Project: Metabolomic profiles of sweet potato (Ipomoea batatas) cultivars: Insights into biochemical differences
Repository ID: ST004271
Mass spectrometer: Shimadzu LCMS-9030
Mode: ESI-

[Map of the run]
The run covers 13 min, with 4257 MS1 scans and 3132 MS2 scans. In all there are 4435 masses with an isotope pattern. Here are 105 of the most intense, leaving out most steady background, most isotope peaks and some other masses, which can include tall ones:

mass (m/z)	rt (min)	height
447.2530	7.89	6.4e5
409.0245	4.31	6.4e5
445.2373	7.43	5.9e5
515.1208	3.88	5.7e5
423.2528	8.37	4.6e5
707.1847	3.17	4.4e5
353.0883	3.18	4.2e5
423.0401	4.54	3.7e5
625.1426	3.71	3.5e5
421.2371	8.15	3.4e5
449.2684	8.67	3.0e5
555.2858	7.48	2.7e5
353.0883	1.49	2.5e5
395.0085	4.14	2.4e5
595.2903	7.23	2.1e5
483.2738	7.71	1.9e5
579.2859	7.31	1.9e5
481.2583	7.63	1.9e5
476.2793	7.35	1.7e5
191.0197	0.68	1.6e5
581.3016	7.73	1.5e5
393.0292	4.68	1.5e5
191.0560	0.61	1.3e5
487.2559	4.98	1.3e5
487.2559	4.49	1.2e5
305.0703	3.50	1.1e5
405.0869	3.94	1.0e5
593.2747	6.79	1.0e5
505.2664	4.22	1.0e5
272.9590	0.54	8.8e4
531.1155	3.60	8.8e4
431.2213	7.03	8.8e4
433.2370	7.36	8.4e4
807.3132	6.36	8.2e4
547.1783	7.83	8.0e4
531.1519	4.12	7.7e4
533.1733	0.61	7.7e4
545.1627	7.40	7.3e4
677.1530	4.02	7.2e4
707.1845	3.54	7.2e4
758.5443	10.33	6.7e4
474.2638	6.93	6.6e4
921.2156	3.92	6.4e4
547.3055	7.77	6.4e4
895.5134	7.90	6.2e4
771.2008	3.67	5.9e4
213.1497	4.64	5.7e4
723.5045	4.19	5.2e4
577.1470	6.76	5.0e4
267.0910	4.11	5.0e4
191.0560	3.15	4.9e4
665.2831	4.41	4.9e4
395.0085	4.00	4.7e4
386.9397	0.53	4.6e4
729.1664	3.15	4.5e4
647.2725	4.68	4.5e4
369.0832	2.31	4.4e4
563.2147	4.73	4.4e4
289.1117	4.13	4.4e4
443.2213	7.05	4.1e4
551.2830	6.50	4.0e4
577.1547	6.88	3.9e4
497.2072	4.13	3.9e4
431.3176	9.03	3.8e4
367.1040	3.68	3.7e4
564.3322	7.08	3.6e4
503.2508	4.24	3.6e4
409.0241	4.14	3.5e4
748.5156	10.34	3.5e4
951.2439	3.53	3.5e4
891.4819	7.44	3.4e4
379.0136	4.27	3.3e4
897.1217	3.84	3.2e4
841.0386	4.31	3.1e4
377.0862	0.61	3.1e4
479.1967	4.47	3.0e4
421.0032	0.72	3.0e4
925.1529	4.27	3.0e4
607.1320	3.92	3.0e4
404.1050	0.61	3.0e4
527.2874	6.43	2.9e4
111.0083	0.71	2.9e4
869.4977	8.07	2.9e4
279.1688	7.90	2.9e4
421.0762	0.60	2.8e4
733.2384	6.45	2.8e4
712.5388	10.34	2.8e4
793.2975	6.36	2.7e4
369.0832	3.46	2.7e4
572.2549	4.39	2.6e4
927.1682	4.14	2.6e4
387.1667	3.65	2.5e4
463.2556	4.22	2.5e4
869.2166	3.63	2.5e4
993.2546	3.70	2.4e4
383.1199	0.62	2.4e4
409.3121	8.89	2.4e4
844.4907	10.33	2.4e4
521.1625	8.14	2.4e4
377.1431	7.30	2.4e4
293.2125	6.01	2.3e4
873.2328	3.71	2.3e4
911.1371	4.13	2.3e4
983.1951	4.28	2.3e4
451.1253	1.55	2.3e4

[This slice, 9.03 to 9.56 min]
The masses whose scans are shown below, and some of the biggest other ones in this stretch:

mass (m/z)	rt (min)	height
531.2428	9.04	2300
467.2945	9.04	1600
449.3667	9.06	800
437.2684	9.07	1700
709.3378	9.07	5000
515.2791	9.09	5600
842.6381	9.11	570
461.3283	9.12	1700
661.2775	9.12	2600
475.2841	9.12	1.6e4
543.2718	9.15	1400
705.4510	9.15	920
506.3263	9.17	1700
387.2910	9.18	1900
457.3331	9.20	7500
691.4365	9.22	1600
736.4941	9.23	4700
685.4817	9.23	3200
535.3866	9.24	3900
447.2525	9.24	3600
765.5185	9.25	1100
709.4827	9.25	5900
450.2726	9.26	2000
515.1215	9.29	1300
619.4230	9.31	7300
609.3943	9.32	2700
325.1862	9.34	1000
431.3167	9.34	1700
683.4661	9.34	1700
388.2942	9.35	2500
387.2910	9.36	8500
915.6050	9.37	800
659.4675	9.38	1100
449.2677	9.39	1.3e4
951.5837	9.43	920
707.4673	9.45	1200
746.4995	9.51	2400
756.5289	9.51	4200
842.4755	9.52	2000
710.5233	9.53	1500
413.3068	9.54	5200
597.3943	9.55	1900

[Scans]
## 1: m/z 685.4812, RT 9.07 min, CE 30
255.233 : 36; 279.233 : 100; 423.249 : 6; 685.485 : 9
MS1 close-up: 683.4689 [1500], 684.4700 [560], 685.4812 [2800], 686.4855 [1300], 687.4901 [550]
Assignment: C38H70O8P-; most likely C38H71O8P as [M-H]-. No structure assigned. Likely class: Glycerophospholipids.
Fragment ions:
  255.233 C16H31O2-
  279.233 C18H31O2-
  423.249 C20H40O7P-
  685.485 C38H70O8P- (precursor)
Candidates for C38H71O8P [M-H]-, with the chance of each:
  CCCCCC=CCC=CCCCCCCCC(=O)OCC(COP(=O)(O)OC)OC(=O)CCCCCCCCCCCCCCC (in silico) (0.13)
  CCCCCCC=CCCCCCCCC(=O)OCC(COP(=O)(O)OC)OC(=O)CCCCCCCC=CCCCCCCCC (0.11)
  CCCCCCCC=CCCCCCCCC(=O)OCC(COP(=O)(O)OC)OC(=O)CCCCCCCC=CCCCCCCC (0.04)
  none of these (0.72)

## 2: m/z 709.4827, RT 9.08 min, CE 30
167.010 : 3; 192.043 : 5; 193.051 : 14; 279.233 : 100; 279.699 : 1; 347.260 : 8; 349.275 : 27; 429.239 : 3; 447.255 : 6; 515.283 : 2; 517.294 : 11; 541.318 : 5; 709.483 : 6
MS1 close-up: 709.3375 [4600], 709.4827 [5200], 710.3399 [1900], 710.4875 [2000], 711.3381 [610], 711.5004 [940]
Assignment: C40H70O8P-; most likely C40H71O8P as [M-H]-. No structure assigned. Likely class: Glycerophospholipids.
Fragment ions:
  193.051 C10H9O4-
  279.233 C18H31O2-
  347.260 C22H35O3-
  349.275 C22H37O3-
  517.294 C26H46O8P-
  709.483 C40H70O8P- (precursor)

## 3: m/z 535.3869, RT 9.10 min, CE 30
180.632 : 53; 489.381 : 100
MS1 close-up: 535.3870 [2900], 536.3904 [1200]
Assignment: Ion formula probably C28H55O9-. A better scan would help confirm this.
Fragment ions:
  489.381 C27H53O7- (CH2O2 lost)

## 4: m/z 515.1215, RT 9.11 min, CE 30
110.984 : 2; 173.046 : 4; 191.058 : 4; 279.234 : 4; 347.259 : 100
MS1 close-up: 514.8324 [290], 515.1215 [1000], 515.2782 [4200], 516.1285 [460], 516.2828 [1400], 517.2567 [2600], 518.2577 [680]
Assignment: The ion is C25H23O12-. A better scan would help confirm this. Some main peaks are unassigned, so the spectrum may be mixed. The spectrum may be mixed.

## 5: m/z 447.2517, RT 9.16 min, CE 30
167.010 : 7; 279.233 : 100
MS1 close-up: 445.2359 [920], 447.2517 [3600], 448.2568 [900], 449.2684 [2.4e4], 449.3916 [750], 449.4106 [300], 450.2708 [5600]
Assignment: Tentatively CCCCCC=CCC=CCCCCCCCC(=O)OCC(O)COP(=O)(O)OC or a related isomer (C22H41O7P, [M-H]-). Likely class: Glycerophospholipids.
Fragment ions:
  167.010 C4H8O5P-
  279.233 C18H31O2-

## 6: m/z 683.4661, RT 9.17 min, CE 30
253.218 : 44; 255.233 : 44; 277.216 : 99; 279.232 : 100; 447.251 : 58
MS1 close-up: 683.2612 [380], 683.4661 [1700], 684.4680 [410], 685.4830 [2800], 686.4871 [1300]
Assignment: C38H68O8P-; most likely C38H69O8P as [M-H]-. No structure assigned. Likely class: Glycerophospholipids.
Fragment ions:
  253.218 C16H29O2-
  255.233 C16H31O2-
  277.216 C18H29O2-
  279.232 C18H31O2-
  447.251 C22H40O7P-
Candidates for C38H69O8P [M-H]-, with the chance of each:
  CCCCCC=CCC=CCCCCCCCC(=O)OC(COC(=O)CCCCCCCC=CCCCCCC)COP(=O)(O)OC (0.19)
  CCCCCC=CCC=CCCCCCCCC(=O)OC(COC(=O)CCCCCCCC=CCCCCC)COP(=O)(O)OCC (0.05)
  CCCCCC=CCC=CCCCCCCCC(=O)OCC(COP(=O)(O)OC)OC(=O)CCCCCCCC=CCCCCCC (in silico) (0.04)
  none of these (0.72)

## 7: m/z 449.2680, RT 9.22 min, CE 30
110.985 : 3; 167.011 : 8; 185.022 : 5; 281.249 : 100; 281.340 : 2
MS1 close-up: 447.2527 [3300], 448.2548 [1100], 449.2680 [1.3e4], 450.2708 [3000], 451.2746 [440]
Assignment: C22H42O7P-; most likely C22H43O7P as [M-H]-. No structure assigned. Likely class: Glycerophospholipids.
Fragment ions:
  167.011 C4H8O5P-
  185.022 C4H10O6P-
  281.249 C18H33O2-
Candidates for C22H43O7P [M-H]-, with the chance of each:
  CCCCCCCCC=CCCCCCCCC(=O)OCC(O)COP(=O)(O)OC (0.47)
  CCCCCCCCC=CCCCCCCCC(=O)OC(CO)COP(=O)(O)OC (0.17)
  (2-methoxy-3-phosphonooxypropyl) (Z)-octadec-9-enoate, CCCCCCCCC=CCCCCCCCC(=O)OCC(COP(=O)(O)O)OC (0.04)
  none of these (0.32)

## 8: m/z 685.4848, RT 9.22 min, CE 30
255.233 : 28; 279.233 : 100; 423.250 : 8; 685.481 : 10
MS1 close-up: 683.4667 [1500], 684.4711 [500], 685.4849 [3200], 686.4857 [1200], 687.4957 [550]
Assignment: C38H70O8P-; most likely C38H71O8P as [M-H]-. No structure assigned.
Fragment ions:
  255.233 C16H31O2-
  279.233 C18H31O2-
  423.250 C20H40O7P-
  685.481 C38H70O8P- (precursor)
Candidates for C38H71O8P [M-H]-, with the chance of each:
  CCCCCC=CCC=CCCCCCCCC(=O)OCC(COP(=O)(O)OC)OC(=O)CCCCCCCCCCCCCCC (in silico) (0.13)
  CCCCCCC=CCCCCCCCC(=O)OCC(COP(=O)(O)OC)OC(=O)CCCCCCCC=CCCCCCCCC (0.11)
  CCCCCCCC=CCCCCCCCC(=O)OCC(COP(=O)(O)OC)OC(=O)CCCCCCCC=CCCCCCCC (0.04)
  none of these (0.72)

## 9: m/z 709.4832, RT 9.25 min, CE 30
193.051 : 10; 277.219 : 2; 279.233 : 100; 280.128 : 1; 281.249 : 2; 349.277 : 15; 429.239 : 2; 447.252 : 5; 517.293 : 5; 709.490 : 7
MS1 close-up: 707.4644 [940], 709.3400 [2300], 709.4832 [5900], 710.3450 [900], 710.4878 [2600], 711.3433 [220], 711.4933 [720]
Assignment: C40H70O8P-; most likely C40H71O8P as [M-H]-. No structure assigned. Likely class: Glycerophospholipids.
Fragment ions:
  279.233 C18H31O2-
  447.252 C22H40O7P-
  517.293 C26H46O8P-

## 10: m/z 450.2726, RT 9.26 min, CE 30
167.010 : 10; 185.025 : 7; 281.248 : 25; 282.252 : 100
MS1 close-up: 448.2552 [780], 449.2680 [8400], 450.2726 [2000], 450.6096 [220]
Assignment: The ion is C22H42O7P-. The selected precursor is its M+1 isotope peak.

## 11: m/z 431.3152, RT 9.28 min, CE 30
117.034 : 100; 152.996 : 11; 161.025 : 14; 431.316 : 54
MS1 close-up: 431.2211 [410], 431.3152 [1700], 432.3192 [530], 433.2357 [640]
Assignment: C27H43O4-; most likely C27H44O4 as [M-H]-. No structure assigned. A better scan would help confirm this.
Fragment ions:
  117.034 C8H5O-
  431.316 C27H43O4- (precursor)

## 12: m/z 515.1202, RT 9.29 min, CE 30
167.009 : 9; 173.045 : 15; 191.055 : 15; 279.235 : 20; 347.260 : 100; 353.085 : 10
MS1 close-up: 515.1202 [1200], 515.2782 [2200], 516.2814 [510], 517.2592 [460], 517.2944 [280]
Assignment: The ion is C25H23O12-. Some main peaks are unassigned, so the spectrum may be mixed. The spectrum may be mixed.

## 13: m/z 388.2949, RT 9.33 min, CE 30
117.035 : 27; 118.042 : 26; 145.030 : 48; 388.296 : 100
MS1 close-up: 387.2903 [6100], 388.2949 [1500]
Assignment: Ion formula probably C25H39O3-. The selected precursor is its M+1 isotope peak.

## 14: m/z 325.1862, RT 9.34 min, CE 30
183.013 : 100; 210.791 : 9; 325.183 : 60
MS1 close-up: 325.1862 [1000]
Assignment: C18H29O3S-; most likely C18H30O3S as [M-H]-. No structure assigned. Likely class: Benzene and substituted derivatives. A better scan would help confirm this.
Fragment ions:
  183.013 C8H7O3S-
  325.183 C18H29O3S- (precursor)
Candidates for C18H30O3S [M-H]-, with the chance of each:
  4-dodecan-3-ylbenzenesulfonic acid, CCCCCCCCCC(CC)c1ccc(S(=O)(=O)O)cc1 (0.16)
  4-dodecan-6-ylbenzenesulfonic acid, CCCCCCC(CCCCC)c1ccc(S(=O)(=O)O)cc1 (0.11)
  4-dodecan-2-ylbenzenesulfonic acid, CCCCCCCCCCC(C)c1ccc(S(=O)(=O)O)cc1 (0.06)
  Dodecylbenzenesulfonic acid, CCCCCCCCCCCCc1ccc(S(=O)(=O)O)cc1 (0.05)
  none of these (0.62)

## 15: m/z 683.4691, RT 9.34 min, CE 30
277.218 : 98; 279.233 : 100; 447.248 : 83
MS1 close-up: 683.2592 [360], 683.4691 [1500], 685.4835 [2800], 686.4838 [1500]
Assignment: Ion formula probably C38H68O8P-. Likely class: Glycerophospholipids.
Fragment ions:
  277.218 C18H29O2-
  279.233 C18H31O2-

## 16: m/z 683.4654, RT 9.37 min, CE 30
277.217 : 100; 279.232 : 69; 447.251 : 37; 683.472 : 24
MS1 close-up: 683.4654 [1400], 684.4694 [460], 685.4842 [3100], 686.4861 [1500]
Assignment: Ion formula probably C38H68O8P-. Likely class: Glycerophospholipids.
Fragment ions:
  277.217 C18H29O2-
  279.232 C18H31O2-
  447.251 C22H40O7P-
  683.472 C38H68O8P- (precursor)

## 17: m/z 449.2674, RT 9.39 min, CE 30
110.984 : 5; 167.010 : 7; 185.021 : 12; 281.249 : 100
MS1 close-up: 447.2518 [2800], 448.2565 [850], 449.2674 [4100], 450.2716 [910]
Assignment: C22H42O7P-; most likely C22H43O7P as [M-H]-. No structure assigned. Likely class: Glycerophospholipids.
Fragment ions:
  110.984 CH4O4P-
  185.021 C4H10O6P-
  281.249 C18H33O2-
Candidates for C22H43O7P [M-H]-, with the chance of each:
  CCCCCCCCC=CCCCCCCCC(=O)OCC(O)COP(=O)(O)OC (0.47)
  CCCCCCCCC=CCCCCCCCC(=O)OC(CO)COP(=O)(O)OC (0.17)
  (2-methoxy-3-phosphonooxypropyl) (Z)-octadec-9-enoate, CCCCCCCCC=CCCCCCCCC(=O)OCC(COP(=O)(O)O)OC (0.04)
  none of these (0.32)

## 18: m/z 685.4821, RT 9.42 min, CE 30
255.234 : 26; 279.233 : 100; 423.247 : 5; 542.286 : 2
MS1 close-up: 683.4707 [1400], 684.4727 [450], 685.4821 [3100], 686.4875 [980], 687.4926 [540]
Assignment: C38H70O8P-; most likely C38H71O8P as [M-H]-. No structure assigned. Likely class: Glycerophospholipids.
Fragment ions:
  255.234 C16H31O2-
  279.233 C18H31O2-
Candidates for C38H71O8P [M-H]-, with the chance of each:
  CCCCCC=CCC=CCCCCCCCC(=O)OCC(COP(=O)(O)OC)OC(=O)CCCCCCCCCCCCCCC (in silico) (0.13)
  CCCCCCC=CCCCCCCCC(=O)OCC(COP(=O)(O)OC)OC(=O)CCCCCCCC=CCCCCCCCC (0.11)
  CCCCCCCC=CCCCCCCCC(=O)OCC(COP(=O)(O)OC)OC(=O)CCCCCCCC=CCCCCCCC (0.04)
  none of these (0.72)

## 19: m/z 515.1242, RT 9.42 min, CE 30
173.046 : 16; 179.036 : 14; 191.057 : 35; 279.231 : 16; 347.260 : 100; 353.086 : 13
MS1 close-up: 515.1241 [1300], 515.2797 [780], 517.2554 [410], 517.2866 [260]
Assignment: The ion is C25H23O12-. Some main peaks are unassigned, so the spectrum may be mixed.

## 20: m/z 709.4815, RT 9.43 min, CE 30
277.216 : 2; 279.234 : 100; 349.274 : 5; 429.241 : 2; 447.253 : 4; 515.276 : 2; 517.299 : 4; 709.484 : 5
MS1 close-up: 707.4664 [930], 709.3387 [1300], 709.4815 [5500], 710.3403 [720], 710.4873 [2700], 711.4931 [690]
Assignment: C40H70O8P-; most likely C40H71O8P as [M-H]-. No structure assigned. Likely class: Glycerophospholipids.
Fragment ions:
  279.234 C18H31O2-
  349.274 C22H37O3-
  447.253 C22H40O7P-
  709.484 C40H70O8P- (precursor)

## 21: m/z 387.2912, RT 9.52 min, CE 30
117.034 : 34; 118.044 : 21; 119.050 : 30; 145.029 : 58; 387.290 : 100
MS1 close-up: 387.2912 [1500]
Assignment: Likely Hexadecyl 3-(4-hydroxyphenyl)prop-2-enoate, CCCCCCCCCCCCCCCCOC(=O)C=Cc1ccc(O)cc1 or a close isomer (C25H40O3, [M-H]-). Likely class: Cinnamic acids and derivatives.
Fragment ions:
  117.034 C8H5O-
  119.050 C8H7O-
  145.029 C9H5O2-
  387.290 C25H39O3- (precursor)

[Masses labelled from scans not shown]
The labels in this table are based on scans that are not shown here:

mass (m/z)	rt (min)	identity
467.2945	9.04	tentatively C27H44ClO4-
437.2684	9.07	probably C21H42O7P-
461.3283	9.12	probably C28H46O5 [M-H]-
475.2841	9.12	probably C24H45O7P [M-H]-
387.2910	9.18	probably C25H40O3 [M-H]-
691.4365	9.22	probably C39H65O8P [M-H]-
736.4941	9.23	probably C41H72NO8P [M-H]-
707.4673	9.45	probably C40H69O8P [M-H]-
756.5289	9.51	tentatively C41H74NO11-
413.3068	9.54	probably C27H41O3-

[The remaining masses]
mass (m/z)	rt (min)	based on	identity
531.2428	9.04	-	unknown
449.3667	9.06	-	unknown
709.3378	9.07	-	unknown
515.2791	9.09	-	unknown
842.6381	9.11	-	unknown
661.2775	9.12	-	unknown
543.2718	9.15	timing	probably [M-H+HCOONa]- of the molecule that gives 475.2841 (C24H45O7P)
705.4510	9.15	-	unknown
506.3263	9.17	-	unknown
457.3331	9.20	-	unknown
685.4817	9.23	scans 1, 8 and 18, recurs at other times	probably C38H71O8P [M-H]- (perhaps background, or a peak's tail)
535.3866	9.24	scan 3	tentatively C28H55O9-
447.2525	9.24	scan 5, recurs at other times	tentatively CCCCCC=CCC=CCCCCCCCC(=O)OCC(O)COP(=O)(O)OC or an isomer, C22H41O7P [M-H]- (perhaps background, or a peak's tail)
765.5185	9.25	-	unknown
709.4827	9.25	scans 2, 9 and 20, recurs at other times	probably C40H71O8P [M-H]- (perhaps background, or a peak's tail)
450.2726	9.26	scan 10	perhaps an isotope peak of C22H42O7P-
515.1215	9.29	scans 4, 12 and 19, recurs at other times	probably C25H23O12- (the spectrum may be mixed) (perhaps background, or a peak's tail)
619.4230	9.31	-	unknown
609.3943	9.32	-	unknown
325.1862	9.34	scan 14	probably C18H30O3S [M-H]-
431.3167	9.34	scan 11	probably C27H44O4 [M-H]-
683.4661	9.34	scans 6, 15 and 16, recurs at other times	probably C38H69O8P [M-H]- (perhaps background, or a peak's tail)
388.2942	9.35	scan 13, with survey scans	probably an isotope peak of 387.2910
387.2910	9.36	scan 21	likely Hexadecyl 3-(4-hydroxyphenyl)prop-2-enoate or an isomer, C25H40O3 [M-H]-
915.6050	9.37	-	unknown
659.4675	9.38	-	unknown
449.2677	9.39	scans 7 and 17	probably C22H43O7P [M-H]-
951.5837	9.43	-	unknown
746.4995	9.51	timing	probably [M+Cl]- of the molecule that gives 756.5289 (tentatively C40H73NO9)
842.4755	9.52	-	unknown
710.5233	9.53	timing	probably [M-H]- of the molecule that gives 756.5289 (tentatively C40H73NO9)
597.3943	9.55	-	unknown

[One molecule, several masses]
- At 9.12 min, 2 masses probably come from one molecule, C24H45O7P: 475.2841 [M-H]- and 543.2718 [M-H+HCOONa]-.
- At 9.51 min, 3 masses probably come from one molecule, C40H73NO9: 756.5289 [M+HCOO]-, 710.5233 [M-H]- and 746.4995 [M+Cl]-.